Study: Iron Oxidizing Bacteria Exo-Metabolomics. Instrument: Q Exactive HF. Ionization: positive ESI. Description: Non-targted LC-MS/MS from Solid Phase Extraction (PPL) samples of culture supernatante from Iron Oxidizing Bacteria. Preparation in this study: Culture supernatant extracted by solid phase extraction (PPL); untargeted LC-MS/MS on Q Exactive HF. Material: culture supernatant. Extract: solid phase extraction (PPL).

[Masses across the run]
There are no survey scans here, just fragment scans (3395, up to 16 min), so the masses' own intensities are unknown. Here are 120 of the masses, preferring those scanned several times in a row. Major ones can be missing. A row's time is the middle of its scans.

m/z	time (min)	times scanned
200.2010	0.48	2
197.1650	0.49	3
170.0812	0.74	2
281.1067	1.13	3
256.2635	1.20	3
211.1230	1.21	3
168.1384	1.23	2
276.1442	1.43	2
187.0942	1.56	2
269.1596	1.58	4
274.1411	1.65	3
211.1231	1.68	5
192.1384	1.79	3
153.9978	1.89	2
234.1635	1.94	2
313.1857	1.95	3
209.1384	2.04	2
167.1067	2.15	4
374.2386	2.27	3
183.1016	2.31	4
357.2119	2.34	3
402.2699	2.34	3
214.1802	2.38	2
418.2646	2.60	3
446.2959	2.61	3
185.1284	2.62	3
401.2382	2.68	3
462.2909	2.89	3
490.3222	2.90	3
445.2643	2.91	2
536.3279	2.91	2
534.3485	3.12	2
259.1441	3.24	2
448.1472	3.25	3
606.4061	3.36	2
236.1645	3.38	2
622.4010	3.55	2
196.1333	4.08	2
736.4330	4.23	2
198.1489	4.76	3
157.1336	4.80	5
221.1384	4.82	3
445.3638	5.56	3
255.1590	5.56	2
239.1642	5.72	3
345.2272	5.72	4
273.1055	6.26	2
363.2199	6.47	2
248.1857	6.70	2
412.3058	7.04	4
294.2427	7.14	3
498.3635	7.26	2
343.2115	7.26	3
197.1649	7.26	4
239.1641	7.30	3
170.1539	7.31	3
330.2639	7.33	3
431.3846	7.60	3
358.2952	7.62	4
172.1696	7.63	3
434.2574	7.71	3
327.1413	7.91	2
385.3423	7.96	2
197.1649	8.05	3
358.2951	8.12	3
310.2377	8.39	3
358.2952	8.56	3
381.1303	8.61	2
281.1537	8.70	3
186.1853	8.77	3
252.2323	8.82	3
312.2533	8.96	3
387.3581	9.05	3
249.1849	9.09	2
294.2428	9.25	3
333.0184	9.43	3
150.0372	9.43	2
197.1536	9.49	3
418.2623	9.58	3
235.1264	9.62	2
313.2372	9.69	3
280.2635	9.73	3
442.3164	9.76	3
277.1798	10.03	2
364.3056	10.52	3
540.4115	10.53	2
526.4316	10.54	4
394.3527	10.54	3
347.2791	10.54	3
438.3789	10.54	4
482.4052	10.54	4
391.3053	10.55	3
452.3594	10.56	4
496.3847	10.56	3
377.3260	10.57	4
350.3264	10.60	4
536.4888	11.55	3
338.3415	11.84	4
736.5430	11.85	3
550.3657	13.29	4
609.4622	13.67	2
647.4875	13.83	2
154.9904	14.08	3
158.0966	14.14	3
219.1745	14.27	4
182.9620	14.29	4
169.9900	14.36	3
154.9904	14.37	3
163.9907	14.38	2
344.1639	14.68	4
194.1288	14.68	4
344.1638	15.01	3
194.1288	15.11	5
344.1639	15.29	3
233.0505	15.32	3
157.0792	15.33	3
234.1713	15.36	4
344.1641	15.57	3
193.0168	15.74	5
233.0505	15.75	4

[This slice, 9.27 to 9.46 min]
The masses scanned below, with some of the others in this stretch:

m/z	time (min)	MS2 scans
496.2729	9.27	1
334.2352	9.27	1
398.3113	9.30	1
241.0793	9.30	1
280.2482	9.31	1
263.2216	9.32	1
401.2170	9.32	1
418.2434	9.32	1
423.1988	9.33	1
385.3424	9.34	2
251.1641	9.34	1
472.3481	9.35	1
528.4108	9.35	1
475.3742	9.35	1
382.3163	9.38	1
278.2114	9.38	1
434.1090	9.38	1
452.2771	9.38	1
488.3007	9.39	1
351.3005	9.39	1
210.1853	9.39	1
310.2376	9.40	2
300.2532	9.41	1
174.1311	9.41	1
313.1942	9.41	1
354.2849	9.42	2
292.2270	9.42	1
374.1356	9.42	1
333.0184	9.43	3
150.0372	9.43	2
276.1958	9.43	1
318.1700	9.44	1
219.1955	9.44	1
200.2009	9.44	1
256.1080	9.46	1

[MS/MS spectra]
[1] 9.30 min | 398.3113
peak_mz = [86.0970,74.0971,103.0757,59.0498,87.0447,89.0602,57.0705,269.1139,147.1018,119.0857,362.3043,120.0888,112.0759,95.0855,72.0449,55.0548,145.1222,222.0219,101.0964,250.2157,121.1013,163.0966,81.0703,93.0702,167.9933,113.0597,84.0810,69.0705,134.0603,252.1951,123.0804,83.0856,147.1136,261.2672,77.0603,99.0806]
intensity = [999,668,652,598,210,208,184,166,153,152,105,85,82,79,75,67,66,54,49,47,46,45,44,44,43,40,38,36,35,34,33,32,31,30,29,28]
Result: By mass alone: 147.1018 C7H15O3+, 119.0857 C9H11+, 112.0759 C6H10NO+, 103.0757 C5H11O2+, 95.0855 C7H11+, 89.0602 C4H9O2+, 87.0447 C4H7O2+, 86.0970 C5H12N+, 74.0971 C4H12N+, 72.0449 C3H6NO+, 55.0548 C4H7+.

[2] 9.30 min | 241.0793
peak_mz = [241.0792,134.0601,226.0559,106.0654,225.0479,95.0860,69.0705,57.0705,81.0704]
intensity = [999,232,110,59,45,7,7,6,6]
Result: Not annotated.

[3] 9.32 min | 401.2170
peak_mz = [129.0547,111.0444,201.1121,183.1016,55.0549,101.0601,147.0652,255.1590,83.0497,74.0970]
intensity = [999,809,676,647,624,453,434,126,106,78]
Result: Composition C20H33O8+; not identified further. (p = 1.00).
Peak formulas, by exact mass:
- 55.0549 = C4H7+
- 83.0497 = C5H7O+
- 101.0601 = C5H9O2+
- 111.0444 = C6H7O2+
- 129.0547 = C6H9O3+
- 147.0652 = C6H11O4+
- 183.1016 = C10H15O3+
- 201.1121 = C10H17O4+
- 255.1590 = C14H23O4+

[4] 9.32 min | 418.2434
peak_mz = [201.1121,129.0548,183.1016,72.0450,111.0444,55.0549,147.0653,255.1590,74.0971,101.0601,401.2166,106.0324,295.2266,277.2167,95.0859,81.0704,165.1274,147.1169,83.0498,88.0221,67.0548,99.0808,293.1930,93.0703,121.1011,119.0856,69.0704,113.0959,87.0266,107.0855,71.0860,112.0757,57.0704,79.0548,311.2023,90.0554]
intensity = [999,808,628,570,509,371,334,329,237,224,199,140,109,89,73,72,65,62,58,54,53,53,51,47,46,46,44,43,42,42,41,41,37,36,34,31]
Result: Composition C20H36NO8+; not identified further. (p = 1.00).
Peak formulas, by exact mass:
- 55.0549 = C4H7+
- 67.0548 = C5H7+
- 69.0704 = C5H9+
- 71.0860 = C5H11+
- 81.0704 = C6H9+
- 83.0498 = C5H7O+
- 93.0703 = C7H9+
- 95.0859 = C7H11+
- 99.0808 = C6H11O+
- 101.0601 = C5H9O2+
- 107.0855 = C8H11+
- 111.0444 = C6H7O2+
- 113.0959 = C7H13O+
- 119.0856 = C9H11+
- 121.1011 = C9H13+
- 129.0548 = C6H9O3+
- 147.0653 = C6H11O4+
- 147.1169 = C11H15+
- 165.1274 = C11H17O+
- 183.1016 = C10H15O3+
- 201.1121 = C10H17O4+
- 255.1590 = C14H23O4+
- 277.2167 = C18H29O2+

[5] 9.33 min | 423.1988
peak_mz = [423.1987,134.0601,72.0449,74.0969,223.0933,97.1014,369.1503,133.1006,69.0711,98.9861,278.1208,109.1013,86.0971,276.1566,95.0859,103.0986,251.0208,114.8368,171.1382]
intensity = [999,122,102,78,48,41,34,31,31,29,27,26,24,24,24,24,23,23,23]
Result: By mass alone: 171.1382 C10H19O2+, 134.0601 C8H8NO+, 109.1013 C8H13+, 103.0986 C3H11N4+, 97.1014 C7H13+, 95.0859 C7H11+, 86.0971 C5H12N+, 74.0969 C4H12N+, 72.0449 C3H6NO+. Candidate ion formulas, none certain: C18H27N6O6+ 0.25.

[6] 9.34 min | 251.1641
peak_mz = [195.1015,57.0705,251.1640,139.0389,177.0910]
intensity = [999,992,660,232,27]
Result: Likely 3,5-Di-Tert-Butyl-4-Hydroxybenzoic Acid, CC(C)(C)c1cc(C(=O)O)cc(C(C)(C)C)c1O (C15H22O3, [M+H]+). (p = 0.71).
Peak formulas, by exact mass:
- 57.0705 = C4H9+ from *C(C)(C)C
- 139.0389 = C7H7O3+
- 195.1015 = C11H15O3+ from *c1cc(C(=O)O)cc(C(C)(C)C)c1O
- 251.1640 = C15H23O3+ precursor
Possible structures for C15H22O3 [M+H]+ (probability):
- 3,5-Di-Tert-Butyl-4-Hydroxybenzoic Acid, CC(C)(C)c1cc(C(=O)O)cc(C(C)(C)C)c1O 0.71
- not listed 0.29

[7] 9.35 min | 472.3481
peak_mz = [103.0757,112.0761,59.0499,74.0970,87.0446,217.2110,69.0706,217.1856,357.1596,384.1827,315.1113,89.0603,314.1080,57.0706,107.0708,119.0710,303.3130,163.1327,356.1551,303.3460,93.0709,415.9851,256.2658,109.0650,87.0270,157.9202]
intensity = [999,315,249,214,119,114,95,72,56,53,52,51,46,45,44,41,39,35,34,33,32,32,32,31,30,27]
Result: By mass alone: 112.0761 C6H10NO+, 103.0757 C5H11O2+, 89.0603 C4H9O2+, 87.0446 C4H7O2+, 74.0970 C4H12N+.

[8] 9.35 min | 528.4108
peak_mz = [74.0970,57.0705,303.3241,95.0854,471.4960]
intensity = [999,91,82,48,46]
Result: By mass alone: 74.0970 C4H12N+, 57.0705 C4H9+.

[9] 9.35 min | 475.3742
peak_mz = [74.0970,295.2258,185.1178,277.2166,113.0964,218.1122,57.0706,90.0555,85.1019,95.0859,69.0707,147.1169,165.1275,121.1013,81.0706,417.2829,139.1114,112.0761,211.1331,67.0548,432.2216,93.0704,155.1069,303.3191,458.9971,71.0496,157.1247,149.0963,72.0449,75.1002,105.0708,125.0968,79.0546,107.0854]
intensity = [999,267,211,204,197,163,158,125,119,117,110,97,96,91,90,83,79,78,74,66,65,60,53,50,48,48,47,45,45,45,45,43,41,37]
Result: By mass alone: 165.1275 C11H17O+, 155.1069 C9H15O2+, 147.1169 C11H15+, 121.1013 C9H13+, 113.0964 C7H13O+, 112.0761 C6H10NO+, 95.0859 C7H11+, 93.0704 C7H9+, 90.0555 C3H8NO2+, 85.1019 C6H13+, 81.0706 C6H9+, 74.0970 C4H12N+, 67.0548 C5H7+. Candidate ion formulas, none certain: C25H51N2O6+ 0.32.

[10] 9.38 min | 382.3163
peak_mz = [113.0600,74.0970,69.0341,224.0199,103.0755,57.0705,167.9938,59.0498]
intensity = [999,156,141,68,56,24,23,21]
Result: By mass alone: 113.0600 C6H9O2+, 103.0755 C5H11O2+, 74.0970 C4H12N+, 69.0341 C4H5O+.

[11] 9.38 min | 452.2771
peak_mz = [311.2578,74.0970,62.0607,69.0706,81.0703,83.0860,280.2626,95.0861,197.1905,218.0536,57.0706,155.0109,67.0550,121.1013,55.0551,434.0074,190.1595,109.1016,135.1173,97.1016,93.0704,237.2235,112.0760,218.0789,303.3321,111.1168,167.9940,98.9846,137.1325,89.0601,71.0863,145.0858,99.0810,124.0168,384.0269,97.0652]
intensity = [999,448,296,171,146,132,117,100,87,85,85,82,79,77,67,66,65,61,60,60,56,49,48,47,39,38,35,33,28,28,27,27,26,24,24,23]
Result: Lipid: LPE 16:1 (C21H42NO7P, [M+H]+).
Peak formulas, by exact mass:
- 55.0551 = C4H7+
- 57.0706 = C4H9+
- 62.0607 = C2H8NO+
- 67.0550 = C5H7+
- 69.0706 = C5H9+
- 74.0970 = C4H12N+
- 81.0703 = C6H9+
- 83.0860 = C6H11+
- 93.0704 = C7H9+
- 95.0861 = C7H11+
- 97.1016 = C7H13+
- 109.1016 = C8H13+
- 112.0760 = C6H10NO+
- 121.1013 = C9H13+
- 135.1173 = C10H15+
- 155.0109 = C3H8O5P+
- 190.1595 = C13H20N+
- 197.1905 = C13H25O+
- 218.0789 = C5H17NO6P+

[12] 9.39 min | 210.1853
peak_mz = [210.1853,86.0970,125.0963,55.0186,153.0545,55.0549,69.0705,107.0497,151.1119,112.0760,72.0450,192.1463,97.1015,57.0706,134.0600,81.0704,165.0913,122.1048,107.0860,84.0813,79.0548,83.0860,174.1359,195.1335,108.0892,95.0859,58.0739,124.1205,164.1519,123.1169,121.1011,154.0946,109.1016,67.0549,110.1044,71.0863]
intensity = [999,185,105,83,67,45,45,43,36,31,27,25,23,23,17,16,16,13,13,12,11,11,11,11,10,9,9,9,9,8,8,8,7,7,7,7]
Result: A weak lead: FA 8:1 amide of piperidine, C13H23NO, [M+H]+. (p = 0.76).
Peak formulas, by exact mass:
- 55.0186 = C3H3O+
- 55.0549 = C4H7+
- 57.0706 = C4H9+
- 69.0705 = C5H9+
- 72.0450 = C3H6NO+
- 79.0548 = C6H7+
- 81.0704 = C6H9+
- 83.0860 = C6H11+
- 84.0813 = C5H10N+
- 86.0970 = C5H12N+
- 95.0859 = C7H11+
- 97.1015 = C7H13+
- 107.0497 = C7H7O+
- 107.0860 = C8H11+
- 109.1016 = C8H13+
- 112.0760 = C6H10NO+ loss of C7H14
- 121.1011 = C9H13+ loss of C4H11NO
- 123.1169 = C9H15+ loss of C4H9NO
- 125.0963 = C8H13O+ loss of C5H11N
- 151.1119 = C10H15O+ loss of C3H9N
- 210.1853 = C13H24NO+ precursor

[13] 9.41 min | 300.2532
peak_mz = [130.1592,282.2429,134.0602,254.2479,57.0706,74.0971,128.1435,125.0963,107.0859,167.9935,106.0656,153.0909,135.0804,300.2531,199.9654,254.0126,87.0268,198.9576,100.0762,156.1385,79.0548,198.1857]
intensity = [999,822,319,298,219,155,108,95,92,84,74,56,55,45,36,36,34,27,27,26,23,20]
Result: Likely formula C17H33NO3 ([M+H]+, ion C17H34NO3+). (p = 0.94). Class: Fatty Acyls.
Peak formulas, by exact mass:
- 57.0706 = C4H9+
- 74.0971 = C4H12N+
- 106.0656 = C7H8N+
- 107.0859 = C8H11+
- 125.0963 = C8H13O+
- 128.1435 = C8H18N+
- 130.1592 = C8H20N+
- 135.0804 = C9H11O+
- 153.0909 = C9H13O2+
- 254.2479 = C16H32NO+ loss of CH2O2
- 282.2429 = C17H32NO2+ loss of H2O
- 300.2531 = C17H34NO3+ precursor
Possible structures for C17H33NO3 [M+H]+ (probability):
- 9-(octylamino)-9-oxononanoic acid, CCCCCCCCNC(=O)CCCCCCCC(=O)O 0.30
- CCCCN(CCCC)C(=O)CCCCCCCC(=O)O (in silico) 0.09
- not listed 0.61

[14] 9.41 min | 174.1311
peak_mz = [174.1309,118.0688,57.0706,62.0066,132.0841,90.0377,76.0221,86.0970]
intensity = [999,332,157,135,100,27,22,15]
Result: Likely formula C9H19NS ([M+H]+, ion C9H20NS+). (p = 0.92).
Peak formulas, by exact mass:
- 57.0706 = C4H9+
- 62.0066 = CH4NS+
- 76.0221 = C2H6NS+ loss of C7H14
- 86.0970 = C5H12N+ loss of C4H8S
- 90.0377 = C3H8NS+ loss of C6H12
- 118.0688 = C5H12NS+ loss of C4H8
- 132.0841 = C6H14NS+ loss of C3H6
- 174.1309 = C9H20NS+ precursor
Possible structures for C9H19NS [M+H]+ (probability):
- N,N-dibutylmethanethioamide, CCCCN(C=S)CCCC 0.22
- not listed 0.78

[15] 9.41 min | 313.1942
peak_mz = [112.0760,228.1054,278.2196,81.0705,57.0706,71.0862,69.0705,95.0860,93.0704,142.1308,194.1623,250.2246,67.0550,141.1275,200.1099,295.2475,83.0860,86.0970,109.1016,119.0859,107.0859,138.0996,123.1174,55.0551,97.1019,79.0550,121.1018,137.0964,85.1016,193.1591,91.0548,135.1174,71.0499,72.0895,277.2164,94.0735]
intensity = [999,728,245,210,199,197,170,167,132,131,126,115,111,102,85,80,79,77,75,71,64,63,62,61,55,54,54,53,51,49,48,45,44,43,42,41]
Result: By mass alone: 141.1275 C9H17O+, 137.0964 C9H13O+, 123.1174 C9H15+, 121.1018 C9H13+, 119.0859 C9H11+, 112.0760 C6H10NO+, 109.1016 C8H13+, 107.0859 C8H11+, 97.1019 C7H13+, 95.0860 C7H11+, 93.0704 C7H9+, 86.0970 C5H12N+, 85.1016 C6H13+, 83.0860 C6H11+, 81.0705 C6H9+, 69.0705 C5H9+. Candidate ion formulas, none certain: C16H29N2O2S+ 0.27.

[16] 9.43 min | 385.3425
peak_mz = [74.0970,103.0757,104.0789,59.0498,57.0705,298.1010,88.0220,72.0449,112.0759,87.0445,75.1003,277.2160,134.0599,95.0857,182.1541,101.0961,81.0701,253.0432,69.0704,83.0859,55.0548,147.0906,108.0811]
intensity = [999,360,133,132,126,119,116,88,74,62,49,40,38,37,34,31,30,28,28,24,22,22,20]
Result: Candidate ion formulas, none certain: C22H45N2O3+ 0.55. If right, neutral C22H44N2O3, [M+H]+. If C22H45N2O3+: assigned ions: 112.0759 C6H10NO+, 103.0757 C5H11O2+, 87.0445 C4H7O2+, 74.0970 C4H12N+, 72.0449 C3H6NO+, 59.0498 C3H7O+, 57.0705 C4H9+.

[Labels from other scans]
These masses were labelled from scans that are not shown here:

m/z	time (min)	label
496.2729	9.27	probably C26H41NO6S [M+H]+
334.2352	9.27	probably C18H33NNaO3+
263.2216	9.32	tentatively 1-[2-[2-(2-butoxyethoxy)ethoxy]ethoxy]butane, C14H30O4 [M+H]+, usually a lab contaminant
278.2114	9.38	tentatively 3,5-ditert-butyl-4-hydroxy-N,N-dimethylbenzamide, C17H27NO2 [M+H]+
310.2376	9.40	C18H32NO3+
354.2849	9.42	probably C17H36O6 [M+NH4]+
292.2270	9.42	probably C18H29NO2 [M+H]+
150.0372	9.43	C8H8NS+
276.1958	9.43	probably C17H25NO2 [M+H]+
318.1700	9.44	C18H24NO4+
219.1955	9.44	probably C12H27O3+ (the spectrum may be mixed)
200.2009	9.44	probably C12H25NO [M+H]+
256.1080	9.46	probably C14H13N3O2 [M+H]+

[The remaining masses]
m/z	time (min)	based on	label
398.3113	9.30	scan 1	not assigned
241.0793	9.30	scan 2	not assigned
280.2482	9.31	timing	probably [M+NH4]+ of the molecule that gives 263.2216 (tentatively 1-[2-[2-(2-butoxyethoxy)ethoxy]ethoxy]butane), usually a lab contaminant
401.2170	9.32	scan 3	C20H33O8+
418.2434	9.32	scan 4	C20H36NO8+
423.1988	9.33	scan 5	not assigned
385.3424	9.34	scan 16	not assigned
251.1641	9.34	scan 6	likely 3,5-Di-Tert-Butyl-4-Hydroxybenzoic Acid, C15H22O3 [M+H]+, usually a lab contaminant
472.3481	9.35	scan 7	not assigned
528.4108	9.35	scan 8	not assigned
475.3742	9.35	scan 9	not assigned
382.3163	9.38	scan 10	not assigned
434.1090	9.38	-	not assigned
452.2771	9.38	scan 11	LPE 16:1, C21H42NO7P [M+H]+
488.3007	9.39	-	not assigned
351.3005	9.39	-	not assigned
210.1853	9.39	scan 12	tentatively FA 8:1 amide of piperidine, C13H23NO [M+H]+
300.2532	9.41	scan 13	probably C17H33NO3 [M+H]+
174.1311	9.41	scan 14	probably C9H19NS [M+H]+
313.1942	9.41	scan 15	not assigned
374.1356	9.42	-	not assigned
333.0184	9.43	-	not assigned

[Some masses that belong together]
- At 9.32 min, 2 masses probably come from one molecule, tentatively 1-[2-[2-(2-butoxyethoxy)ethoxy]ethoxy]butane (C14H30O4), usually a lab contaminant: 263.2216 [M+H]+ and 280.2482 [M+NH4]+.